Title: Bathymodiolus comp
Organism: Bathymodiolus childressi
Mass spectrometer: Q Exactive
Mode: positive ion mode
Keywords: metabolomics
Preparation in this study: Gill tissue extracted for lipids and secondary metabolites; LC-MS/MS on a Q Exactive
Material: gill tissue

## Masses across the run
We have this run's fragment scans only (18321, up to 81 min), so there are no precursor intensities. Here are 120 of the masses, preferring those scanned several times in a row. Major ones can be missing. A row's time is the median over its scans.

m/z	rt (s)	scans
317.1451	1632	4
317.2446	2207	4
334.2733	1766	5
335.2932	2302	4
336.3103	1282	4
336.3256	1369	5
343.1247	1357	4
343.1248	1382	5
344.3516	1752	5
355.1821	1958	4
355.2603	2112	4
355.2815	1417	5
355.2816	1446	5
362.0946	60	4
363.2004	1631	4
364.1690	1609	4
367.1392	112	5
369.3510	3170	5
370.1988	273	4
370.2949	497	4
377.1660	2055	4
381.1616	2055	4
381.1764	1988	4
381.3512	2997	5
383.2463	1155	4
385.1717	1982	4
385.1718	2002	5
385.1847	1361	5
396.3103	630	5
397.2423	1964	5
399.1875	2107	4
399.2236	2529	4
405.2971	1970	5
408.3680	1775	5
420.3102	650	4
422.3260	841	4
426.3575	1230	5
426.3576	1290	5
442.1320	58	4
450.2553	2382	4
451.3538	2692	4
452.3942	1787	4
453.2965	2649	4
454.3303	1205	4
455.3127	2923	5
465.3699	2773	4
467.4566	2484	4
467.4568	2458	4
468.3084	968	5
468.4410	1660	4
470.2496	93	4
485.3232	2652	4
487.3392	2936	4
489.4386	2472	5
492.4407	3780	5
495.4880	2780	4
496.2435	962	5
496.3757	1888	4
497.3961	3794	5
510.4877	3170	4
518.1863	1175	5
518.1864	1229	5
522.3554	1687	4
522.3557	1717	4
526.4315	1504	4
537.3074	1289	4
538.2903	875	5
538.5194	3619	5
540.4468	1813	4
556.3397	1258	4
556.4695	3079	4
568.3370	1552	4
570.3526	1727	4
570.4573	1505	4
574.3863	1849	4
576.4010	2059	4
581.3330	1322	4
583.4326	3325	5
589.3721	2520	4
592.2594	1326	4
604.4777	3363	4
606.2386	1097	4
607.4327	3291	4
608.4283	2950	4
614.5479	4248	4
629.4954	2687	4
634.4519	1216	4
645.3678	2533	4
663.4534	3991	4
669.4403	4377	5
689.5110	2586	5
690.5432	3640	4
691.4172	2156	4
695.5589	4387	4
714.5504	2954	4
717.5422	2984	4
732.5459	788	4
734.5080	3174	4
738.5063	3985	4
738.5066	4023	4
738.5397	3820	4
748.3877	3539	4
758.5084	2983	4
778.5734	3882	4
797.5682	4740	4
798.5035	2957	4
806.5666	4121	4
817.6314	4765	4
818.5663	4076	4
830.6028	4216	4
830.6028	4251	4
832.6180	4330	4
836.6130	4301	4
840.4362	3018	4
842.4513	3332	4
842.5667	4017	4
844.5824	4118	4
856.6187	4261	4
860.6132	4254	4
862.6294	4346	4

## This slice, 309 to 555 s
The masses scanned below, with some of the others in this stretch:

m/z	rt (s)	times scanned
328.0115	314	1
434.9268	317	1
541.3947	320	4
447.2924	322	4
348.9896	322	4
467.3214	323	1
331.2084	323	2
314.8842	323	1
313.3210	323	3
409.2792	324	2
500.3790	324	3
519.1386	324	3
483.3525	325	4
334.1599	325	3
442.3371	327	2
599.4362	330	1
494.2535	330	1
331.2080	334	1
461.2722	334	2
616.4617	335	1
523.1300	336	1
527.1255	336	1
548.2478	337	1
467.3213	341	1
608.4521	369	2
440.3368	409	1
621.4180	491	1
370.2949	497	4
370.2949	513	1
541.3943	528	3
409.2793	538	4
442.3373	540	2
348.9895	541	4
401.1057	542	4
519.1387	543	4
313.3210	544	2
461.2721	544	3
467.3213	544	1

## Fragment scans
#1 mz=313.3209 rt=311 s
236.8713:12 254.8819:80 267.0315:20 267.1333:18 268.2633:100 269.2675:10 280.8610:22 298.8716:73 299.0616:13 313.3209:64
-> [M+H]+ of C19H40N2O; probably N-[3-(dimethylamino)propyl]tetradecanamide, CCCCCCCCCCCCCC(=O)NCCCN(C)C or a near isomer. Some main peaks are unassigned, so the spectrum may be mixed.

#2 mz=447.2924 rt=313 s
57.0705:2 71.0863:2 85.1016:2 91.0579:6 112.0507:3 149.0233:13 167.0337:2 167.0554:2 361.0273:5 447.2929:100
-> The ion is C21H44NaO8+. Another ion of the same compound would help confirm this.

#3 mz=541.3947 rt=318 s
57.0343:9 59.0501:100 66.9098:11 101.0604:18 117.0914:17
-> [M+H]+ of C27H56O10; best candidate, uncertain: PPG (9), CC(O)COC(C)COC(C)COC(C)COC(C)COC(C)COC(C)COC(C)COC(C)CO. Another ion of the same compound would help confirm this. Estimated probability 0.53.
Annotated peaks: 57.0343 C3H5O+ | 59.0501 C3H7O+ | 101.0604 C5H9O2+ | 117.0914 C6H13O2+

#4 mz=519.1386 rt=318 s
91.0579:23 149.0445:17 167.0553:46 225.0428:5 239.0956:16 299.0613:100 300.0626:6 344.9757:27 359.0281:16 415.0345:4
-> Reads as siloxane background ion. Estimated probability 0.95.

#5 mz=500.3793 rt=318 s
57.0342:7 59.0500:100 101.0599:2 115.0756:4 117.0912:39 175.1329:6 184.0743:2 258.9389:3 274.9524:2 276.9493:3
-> [M+NH4]+ of C24H50O9, probably PPG (8), CC(O)COC(C)COC(C)COC(C)COC(C)COC(C)COC(C)COC(C)CO. Estimated probability 0.71. Likely class: Organooxygen compounds.
Possible structures for C24H50O9 [M+NH4]+ (probability): PPG (8), CC(O)COC(C)COC(C)COC(C)COC(C)COC(C)COC(C)COC(C)CO (0.71) | CC(O)COC(C)COC(C)COC(C)COCC(C)OCC(C)OCC(C)OCC(C)O (0.06) | something else (0.23)
Annotated peaks: 57.0342 C3H5O+ | 59.0500 C3H7O+ | 117.0912 C6H13O2+ | 175.1329 C9H19O3+

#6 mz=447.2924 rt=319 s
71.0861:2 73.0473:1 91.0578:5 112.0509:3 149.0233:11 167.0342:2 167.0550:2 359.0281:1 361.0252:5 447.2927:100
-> The ion is C21H44NaO8+. Another ion of the same compound would help confirm this.

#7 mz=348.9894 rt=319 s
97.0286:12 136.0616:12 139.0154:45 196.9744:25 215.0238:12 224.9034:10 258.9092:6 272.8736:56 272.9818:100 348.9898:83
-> [M+Na]+ of C9H18Cl3O4P; probably Tris(1-chloro-2-propyl)phosphate, CC(CCl)OP(=O)(OC(C)CCl)OC(C)CCl or a near isomer. Estimated probability 0.80. Likely class: Organic phosphoric acids and derivatives.
Possible structures for C9H18Cl3O4P [M+Na]+ (probability): Tris(1-chloro-2-propyl)phosphate, CC(CCl)OP(=O)(OC(C)CCl)OC(C)CCl (0.49) | Tris(3-chloropropyl) phosphate, O=P(OCCCCl)(OCCCCl)OCCCCl (0.07) | Tris(2-chloropropyl) phosphate, CC(Cl)COP(=O)(OCC(C)Cl)OCC(C)Cl (0.06) | bis(1-chloropropan-2-yl) 2-chloropropyl phosphate, CC(Cl)COP(=O)(OC(C)CCl)OC(C)CCl (0.06) | something else (0.32)
Annotated peaks: 224.9034 C3H5Cl3O3P+ | 272.9818 C6H13Cl2NaO4P+ (C3H5Cl lost) | 348.9898 C9H18Cl3NaO4P+ (precursor)

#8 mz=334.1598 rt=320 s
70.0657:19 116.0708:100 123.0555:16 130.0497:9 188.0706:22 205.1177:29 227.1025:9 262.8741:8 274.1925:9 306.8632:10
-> Tentative composition C13H24N3O7+. Estimated probability 0.64.
Annotated peaks: 70.0657 C4H8N+ | 116.0708 C5H10NO2+ | 123.0555 C6H7N2O+ | 130.0497 C5H8NO3+ | 188.0706 C11H10NO2+ | 227.1025 C10H15N2O4+

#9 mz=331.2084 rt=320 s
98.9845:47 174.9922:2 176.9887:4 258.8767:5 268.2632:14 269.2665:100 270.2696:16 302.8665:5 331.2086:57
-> The ion is C15H32NaO6+. Another ion of the same compound would help confirm this. Some main peaks are unassigned, so the spectrum may be mixed.

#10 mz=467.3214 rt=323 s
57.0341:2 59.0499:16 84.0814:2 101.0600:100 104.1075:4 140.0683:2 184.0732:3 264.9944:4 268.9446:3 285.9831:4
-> Tentative composition C23H47O9+. Estimated probability 0.52.
Possible structures for C23H46O9 [M+H]+ (probability): CC(=O)OC(C)COC(C)COC(C)COC(C)COC(C)COC(C)COC(C)CO (in silico) (0.11) | something else (0.89)
Annotated peaks: 59.0499 C3H7O+ | 101.0600 C5H9O2+

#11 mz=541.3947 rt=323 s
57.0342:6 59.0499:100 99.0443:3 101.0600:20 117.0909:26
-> [M+H]+ of C27H56O10, probably PPG (9), CC(O)COC(C)COC(C)COC(C)COC(C)COC(C)COC(C)COC(C)COC(C)CO. Estimated probability 0.71. Likely class: Organooxygen compounds.
Possible structures for C27H56O10 [M+H]+ (probability): PPG (9), CC(O)COC(C)COC(C)COC(C)COC(C)COC(C)COC(C)COC(C)COC(C)CO (0.71) | something else (0.29)
Annotated peaks: 57.0342 C3H5O+ | 59.0499 C3H7O+ | 101.0600 C5H9O2+ | 117.0909 C6H13O2+

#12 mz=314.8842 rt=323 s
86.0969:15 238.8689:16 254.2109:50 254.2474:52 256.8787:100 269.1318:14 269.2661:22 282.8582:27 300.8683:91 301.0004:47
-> Reads as inorganic or metal-containing ion. Estimated probability 0.80.

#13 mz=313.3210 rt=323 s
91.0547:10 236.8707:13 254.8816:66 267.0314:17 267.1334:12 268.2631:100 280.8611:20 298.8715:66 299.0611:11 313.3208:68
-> Tentative composition C19H41N2O+.

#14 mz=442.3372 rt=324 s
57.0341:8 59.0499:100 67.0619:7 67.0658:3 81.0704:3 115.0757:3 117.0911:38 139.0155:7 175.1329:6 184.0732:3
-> [M+NH4]+ of C21H44O8, probably PPG (7), CC(O)COC(C)COC(C)COC(C)COC(C)COC(C)COC(C)CO. Estimated probability 0.83. Likely class: Organooxygen compounds.
Possible structures for C21H44O8 [M+NH4]+ (probability): PPG (7), CC(O)COC(C)COC(C)COC(C)COC(C)COC(C)COC(C)CO (0.83) | CC(O)COCC(C)OCC(C)OCC(C)OCC(C)OCC(C)OCC(C)O (0.03) | something else (0.14)
Annotated peaks: 57.0341 C3H5O+ | 59.0499 C3H7O+ | 117.0911 C6H13O2+ | 175.1329 C9H19O3+

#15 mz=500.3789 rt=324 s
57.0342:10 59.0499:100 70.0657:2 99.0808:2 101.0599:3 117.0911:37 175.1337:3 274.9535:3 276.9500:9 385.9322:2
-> [M+NH4]+ of C24H50O9, probably PPG (8), CC(O)COC(C)COC(C)COC(C)COC(C)COC(C)COC(C)COC(C)CO. Estimated probability 0.71. Likely class: Organooxygen compounds.
Possible structures for C24H50O9 [M+NH4]+ (probability): PPG (8), CC(O)COC(C)COC(C)COC(C)COC(C)COC(C)COC(C)COC(C)CO (0.71) | CC(O)COC(C)COC(C)COC(C)COCC(C)OCC(C)OCC(C)OCC(C)O (0.06) | something else (0.23)
Annotated peaks: 57.0342 C3H5O+ | 59.0499 C3H7O+ | 117.0911 C6H13O2+

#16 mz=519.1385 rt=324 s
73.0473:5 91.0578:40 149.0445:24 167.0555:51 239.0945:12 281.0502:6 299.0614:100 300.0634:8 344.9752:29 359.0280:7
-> Reads as siloxane background ion. Estimated probability 0.95.

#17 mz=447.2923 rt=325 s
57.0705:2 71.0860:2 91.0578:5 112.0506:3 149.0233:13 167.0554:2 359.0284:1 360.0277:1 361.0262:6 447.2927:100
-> The ion is C21H44NaO8+. Another ion of the same compound would help confirm this.

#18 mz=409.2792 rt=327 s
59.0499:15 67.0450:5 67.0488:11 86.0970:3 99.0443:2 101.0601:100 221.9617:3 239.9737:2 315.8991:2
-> By mass alone: 101.0601 C5H9O2+. Ranked ion formulas (unconfirmed): C20H41O8+, score 0.20. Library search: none.

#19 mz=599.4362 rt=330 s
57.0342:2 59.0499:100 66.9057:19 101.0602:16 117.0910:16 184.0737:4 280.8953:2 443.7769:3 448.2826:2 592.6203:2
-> Tentatively CC(O)COC(C)COC(C)COC(C)COC(C)COCC(C)OCC(C)OCC(C)OCC(C)OCC(C)O or a related isomer (C30H62O11, [M+H]+). Estimated probability 0.52. Likely class: Organooxygen compounds.
Annotated peaks: 59.0499 C3H7O+ | 101.0602 C5H9O2+ | 117.0910 C6H13O2+

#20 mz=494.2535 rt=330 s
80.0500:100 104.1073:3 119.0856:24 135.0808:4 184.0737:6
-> Ranked ion formulas (unconfirmed): C29H36NO6+, score 0.85. Under C29H36NO6+: peaks explained: 119.0856 C9H11+, 80.0500 C5H6N+. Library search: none.

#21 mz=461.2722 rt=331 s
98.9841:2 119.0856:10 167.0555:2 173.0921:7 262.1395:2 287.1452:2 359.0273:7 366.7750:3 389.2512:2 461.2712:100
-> By mass alone: 173.0921 C7H13N2O3+, 119.0856 C9H11+. Formula: undetermined. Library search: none.

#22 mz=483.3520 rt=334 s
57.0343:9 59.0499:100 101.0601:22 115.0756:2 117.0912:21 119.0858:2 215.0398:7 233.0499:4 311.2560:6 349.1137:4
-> [M+H]+ of C24H50O9; best candidate, uncertain: PPG (8), CC(O)COC(C)COC(C)COC(C)COC(C)COC(C)COC(C)COC(C)CO. Estimated probability 0.58. Likely class: Organooxygen compounds.
Possible structures for C24H50O9 [M+H]+ (probability): PPG (8), CC(O)COC(C)COC(C)COC(C)COC(C)COC(C)COC(C)COC(C)CO (0.58) | something else (0.42)
Annotated peaks: 57.0343 C3H5O+ | 59.0499 C3H7O+ | 101.0601 C5H9O2+ | 117.0912 C6H13O2+ | 215.0398 C5H11O9+

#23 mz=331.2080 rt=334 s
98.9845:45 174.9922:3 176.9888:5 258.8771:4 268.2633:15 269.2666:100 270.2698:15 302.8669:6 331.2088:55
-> The ion is C15H32NaO6+. Another ion of the same compound would help confirm this. Some main peaks are unassigned, so the spectrum may be mixed.

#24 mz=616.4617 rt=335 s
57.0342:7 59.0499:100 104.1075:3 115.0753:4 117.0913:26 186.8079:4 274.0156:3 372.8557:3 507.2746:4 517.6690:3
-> [M+NH4]+ of C30H62O11; best candidate, uncertain: PPG (10), CC(O)COC(C)COC(C)COC(C)COC(C)COC(C)COC(C)COC(C)COC(C)COC(C)CO. Estimated probability 0.57. Likely class: Organooxygen compounds.
Possible structures for C30H62O11 [M+NH4]+ (probability): PPG (10), CC(O)COC(C)COC(C)COC(C)COC(C)COC(C)COC(C)COC(C)COC(C)COC(C)CO (0.57) | CC(O)COC(C)COC(C)COC(C)COC(C)COCC(C)OCC(C)OCC(C)OCC(C)OCC(C)O (0.06) | something else (0.37)
Annotated peaks: 57.0342 C3H5O+ | 59.0499 C3H7O+ | 115.0753 C6H11O2+ | 117.0913 C6H13O2+

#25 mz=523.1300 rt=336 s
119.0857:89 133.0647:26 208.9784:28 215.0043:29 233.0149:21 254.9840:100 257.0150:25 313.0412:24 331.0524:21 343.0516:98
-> By mass alone: 119.0857 C9H11+. Ranked ion formulas (unconfirmed): C24H28ClN2O7S+, score 0.15. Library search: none.

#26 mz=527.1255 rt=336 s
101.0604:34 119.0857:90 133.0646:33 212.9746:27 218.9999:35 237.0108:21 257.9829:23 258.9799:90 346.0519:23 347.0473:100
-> By mass alone: 119.0857 C9H11+, 101.0604 C5H9O2+. Formula: undetermined. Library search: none.

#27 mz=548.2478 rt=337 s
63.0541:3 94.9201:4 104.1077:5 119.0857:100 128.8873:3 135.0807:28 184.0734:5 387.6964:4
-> By mass alone: 135.0807 C9H11O+, 119.0857 C9H11+. Ranked ion formulas (unconfirmed): C28H38NO10+, score 0.18. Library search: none.

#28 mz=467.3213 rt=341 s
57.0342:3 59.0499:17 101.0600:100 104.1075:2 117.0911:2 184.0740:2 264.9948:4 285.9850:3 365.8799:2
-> Tentative composition C23H47O9+. Estimated probability 0.52.
Possible structures for C23H46O9 [M+H]+ (probability): CC(=O)OC(C)COC(C)COC(C)COC(C)COC(C)COC(C)COC(C)CO (in silico) (0.11) | something else (0.89)
Annotated peaks: 59.0499 C3H7O+ | 101.0600 C5H9O2+

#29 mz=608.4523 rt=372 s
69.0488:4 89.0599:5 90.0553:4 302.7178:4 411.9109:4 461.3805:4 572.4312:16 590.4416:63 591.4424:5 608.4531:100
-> Tentative composition C35H62NO7+. Estimated probability 0.72.
Possible structures for C35H61NO7 [M+H]+ (probability): Burnettramic acid A aglycone, CC(CCCCCCCC=CCC(O)CCCC(O)CCCCCCCO)CC(C)C(O)=C1C(=O)C2CC(O)CN2C1=O (0.12) | something else (0.88)
Annotated peaks: 90.0553 C3H8NO2+ | 461.3805 C33H49O+ | 572.4312 C35H58NO5+ (2 H2O lost) | 590.4416 C35H60NO6+ (H2O lost) | 608.4531 C35H62NO7+ (precursor)

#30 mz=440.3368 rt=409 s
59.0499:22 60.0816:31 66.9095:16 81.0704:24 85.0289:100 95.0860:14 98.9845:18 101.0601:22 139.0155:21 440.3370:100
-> Lipid: CAR 18:2;O (C25H45NO5, [M+H]+). Only the carbons, unsaturation and extra oxygens of the chain are known.
Annotated peaks: 59.0499 C3H7O+ | 60.0816 C3H10N+ | 81.0704 C6H9+ | 85.0289 C4H5O2+ | 95.0860 C7H11+ | 101.0601 C5H9O2+ | 440.3370 C25H46NO5+ (precursor)

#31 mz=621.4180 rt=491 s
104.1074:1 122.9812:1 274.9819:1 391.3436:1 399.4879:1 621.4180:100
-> The ion is C30H62NaO11+. Another ion of the same compound would help confirm this.

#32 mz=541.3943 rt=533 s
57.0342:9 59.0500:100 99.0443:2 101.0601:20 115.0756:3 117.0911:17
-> [M+H]+ of C27H56O10, probably PPG (9), CC(O)COC(C)COC(C)COC(C)COC(C)COC(C)COC(C)COC(C)COC(C)CO. Estimated probability 0.71. Likely class: Organooxygen compounds.
Possible structures for C27H56O10 [M+H]+ (probability): PPG (9), CC(O)COC(C)COC(C)COC(C)COC(C)COC(C)COC(C)COC(C)COC(C)CO (0.71) | something else (0.29)
Annotated peaks: 57.0342 C3H5O+ | 59.0500 C3H7O+ | 101.0601 C5H9O2+ | 117.0911 C6H13O2+

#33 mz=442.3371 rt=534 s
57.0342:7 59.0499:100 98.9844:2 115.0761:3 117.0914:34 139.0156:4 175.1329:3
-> [M+NH4]+ of C21H44O8, probably PPG (7), CC(O)COC(C)COC(C)COC(C)COC(C)COC(C)COC(C)CO. Estimated probability 0.84. Likely class: Organooxygen compounds.
Possible structures for C21H44O8 [M+NH4]+ (probability): PPG (7), CC(O)COC(C)COC(C)COC(C)COC(C)COC(C)COC(C)CO (0.84) | CC(O)COCC(C)OCC(C)OCC(C)OCC(C)OCC(C)OCC(C)O (0.03) | something else (0.13)
Annotated peaks: 57.0342 C3H5O+ | 59.0499 C3H7O+ | 117.0914 C6H13O2+

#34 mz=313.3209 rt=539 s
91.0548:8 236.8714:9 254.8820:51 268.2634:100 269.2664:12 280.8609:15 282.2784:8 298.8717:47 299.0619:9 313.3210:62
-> [M+H]+ of C19H40N2O; probably N-[3-(dimethylamino)propyl]tetradecanamide, CCCCCCCCCCCCCC(=O)NCCCN(C)C or a near isomer.

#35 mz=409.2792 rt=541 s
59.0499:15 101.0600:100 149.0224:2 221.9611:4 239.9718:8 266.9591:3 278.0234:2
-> By mass alone: 101.0600 C5H9O2+. Ranked ion formulas (unconfirmed): C20H41O8+, score 0.08. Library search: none.

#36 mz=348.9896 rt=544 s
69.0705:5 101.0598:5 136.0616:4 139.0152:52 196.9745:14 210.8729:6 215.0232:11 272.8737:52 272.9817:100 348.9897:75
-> The ion is C9H18Cl3NaO4P+. This scan alone may not settle the call.

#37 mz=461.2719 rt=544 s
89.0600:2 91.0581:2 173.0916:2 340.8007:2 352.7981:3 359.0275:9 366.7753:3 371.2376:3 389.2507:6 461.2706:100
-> Reads as siloxane background ion. This scan alone may not settle the call. Estimated probability 0.93.

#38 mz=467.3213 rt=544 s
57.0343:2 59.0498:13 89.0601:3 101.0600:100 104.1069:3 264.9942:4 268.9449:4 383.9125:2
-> Tentative composition C23H47O9+. Estimated probability 0.52.
Possible structures for C23H46O9 [M+H]+ (probability): CC(=O)OC(C)COC(C)COC(C)COC(C)COC(C)COC(C)COC(C)CO (in silico) (0.11) | something else (0.89)
Annotated peaks: 59.0498 C3H7O+ | 101.0600 C5H9O2+

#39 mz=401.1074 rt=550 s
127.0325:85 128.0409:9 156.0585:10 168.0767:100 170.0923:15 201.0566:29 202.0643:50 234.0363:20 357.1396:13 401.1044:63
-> By mass alone: 170.0923 C7H12N3O2+, 168.0767 C7H10N3O2+. Formula: undetermined. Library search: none.

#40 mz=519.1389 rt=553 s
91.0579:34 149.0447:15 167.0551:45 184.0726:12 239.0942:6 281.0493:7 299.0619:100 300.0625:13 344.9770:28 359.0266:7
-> Reads as siloxane background ion. Estimated probability 0.95.

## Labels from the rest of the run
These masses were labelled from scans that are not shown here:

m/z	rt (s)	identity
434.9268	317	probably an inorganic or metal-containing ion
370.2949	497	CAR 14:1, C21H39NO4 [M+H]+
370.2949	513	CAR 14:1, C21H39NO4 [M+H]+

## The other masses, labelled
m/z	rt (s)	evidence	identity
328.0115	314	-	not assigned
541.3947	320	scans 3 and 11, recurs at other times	likely PPG (9), C27H56O10 [M+H]+, usually a lab contaminant (perhaps background, or a peak's tail)
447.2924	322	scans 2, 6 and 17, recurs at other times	probably C21H44NaO8+ (perhaps background, or a peak's tail)
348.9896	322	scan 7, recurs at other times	likely Tris(1-chloro-2-propyl)phosphate or an isomer, C9H18Cl3O4P [M+Na]+, usually a lab contaminant (perhaps background, or a peak's tail)
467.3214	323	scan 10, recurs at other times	tentatively C23H47O9+ (perhaps background, or a peak's tail)
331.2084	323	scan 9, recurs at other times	probably C15H32NaO6+ (the spectrum may be mixed) (perhaps background, or a peak's tail)
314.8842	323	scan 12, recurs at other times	probably an inorganic or metal-containing ion (perhaps background, or a peak's tail)
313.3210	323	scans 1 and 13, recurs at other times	likely N-[3-(dimethylamino)propyl]tetradecanamide or an isomer, C19H40N2O [M+H]+ (the spectrum may be mixed), usually a lab contaminant (perhaps background, or a peak's tail)
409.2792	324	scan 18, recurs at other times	not assigned (perhaps background, or a peak's tail)
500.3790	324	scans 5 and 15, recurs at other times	likely PPG (8), C24H50O9 [M+NH4]+, usually a lab contaminant (perhaps background, or a peak's tail)
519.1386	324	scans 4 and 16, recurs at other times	probably a siloxane background ion (perhaps background, or a peak's tail)
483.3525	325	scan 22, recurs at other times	tentatively PPG (8), C24H50O9 [M+H]+, usually a lab contaminant (perhaps background, or a peak's tail)
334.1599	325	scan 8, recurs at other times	tentatively C13H24N3O7+ (perhaps background, or a peak's tail)
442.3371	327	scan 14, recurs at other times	likely PPG (7), C21H44O8 [M+NH4]+, usually a lab contaminant (perhaps background, or a peak's tail)
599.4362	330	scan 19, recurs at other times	tentatively CC(O)COC(C)COC(C)COC(C)COC(C)COCC(C)OCC(C)OCC(C)OCC(C)OCC(C)O or an isomer, C30H62O11 [M+H]+, usually a lab contaminant (perhaps background, or a peak's tail)
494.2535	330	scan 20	not assigned
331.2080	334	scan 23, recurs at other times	probably C15H32NaO6+ (the spectrum may be mixed) (perhaps background, or a peak's tail)
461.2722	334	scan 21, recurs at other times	not assigned (perhaps background, or a peak's tail)
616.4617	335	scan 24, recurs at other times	tentatively PPG (10), C30H62O11 [M+NH4]+, usually a lab contaminant (perhaps background, or a peak's tail)
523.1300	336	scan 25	not assigned
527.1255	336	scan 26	not assigned
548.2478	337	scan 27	not assigned
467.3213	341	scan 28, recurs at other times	tentatively C23H47O9+ (perhaps background, or a peak's tail)
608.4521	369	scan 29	tentatively C35H62NO7+
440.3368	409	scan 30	CAR 18:2;O, C25H45NO5 [M+H]+
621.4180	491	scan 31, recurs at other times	probably C30H62NaO11+ (perhaps background, or a peak's tail)
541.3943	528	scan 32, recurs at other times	likely PPG (9), C27H56O10 [M+H]+, usually a lab contaminant (perhaps background, or a peak's tail)
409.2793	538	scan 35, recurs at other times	not assigned (perhaps background, or a peak's tail)
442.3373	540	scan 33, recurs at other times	likely PPG (7), C21H44O8 [M+NH4]+, usually a lab contaminant (perhaps background, or a peak's tail)
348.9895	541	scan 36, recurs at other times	probably C9H18Cl3NaO4P+ (perhaps background, or a peak's tail)
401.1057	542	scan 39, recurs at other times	not assigned (perhaps background, or a peak's tail)
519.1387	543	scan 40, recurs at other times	probably a siloxane background ion (perhaps background, or a peak's tail)
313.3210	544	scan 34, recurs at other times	likely N-[3-(dimethylamino)propyl]tetradecanamide or an isomer, C19H40N2O [M+H]+, usually a lab contaminant (perhaps background, or a peak's tail)
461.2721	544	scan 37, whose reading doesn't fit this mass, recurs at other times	not assigned (perhaps background, or a peak's tail)
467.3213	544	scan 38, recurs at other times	tentatively C23H47O9+ (perhaps background, or a peak's tail)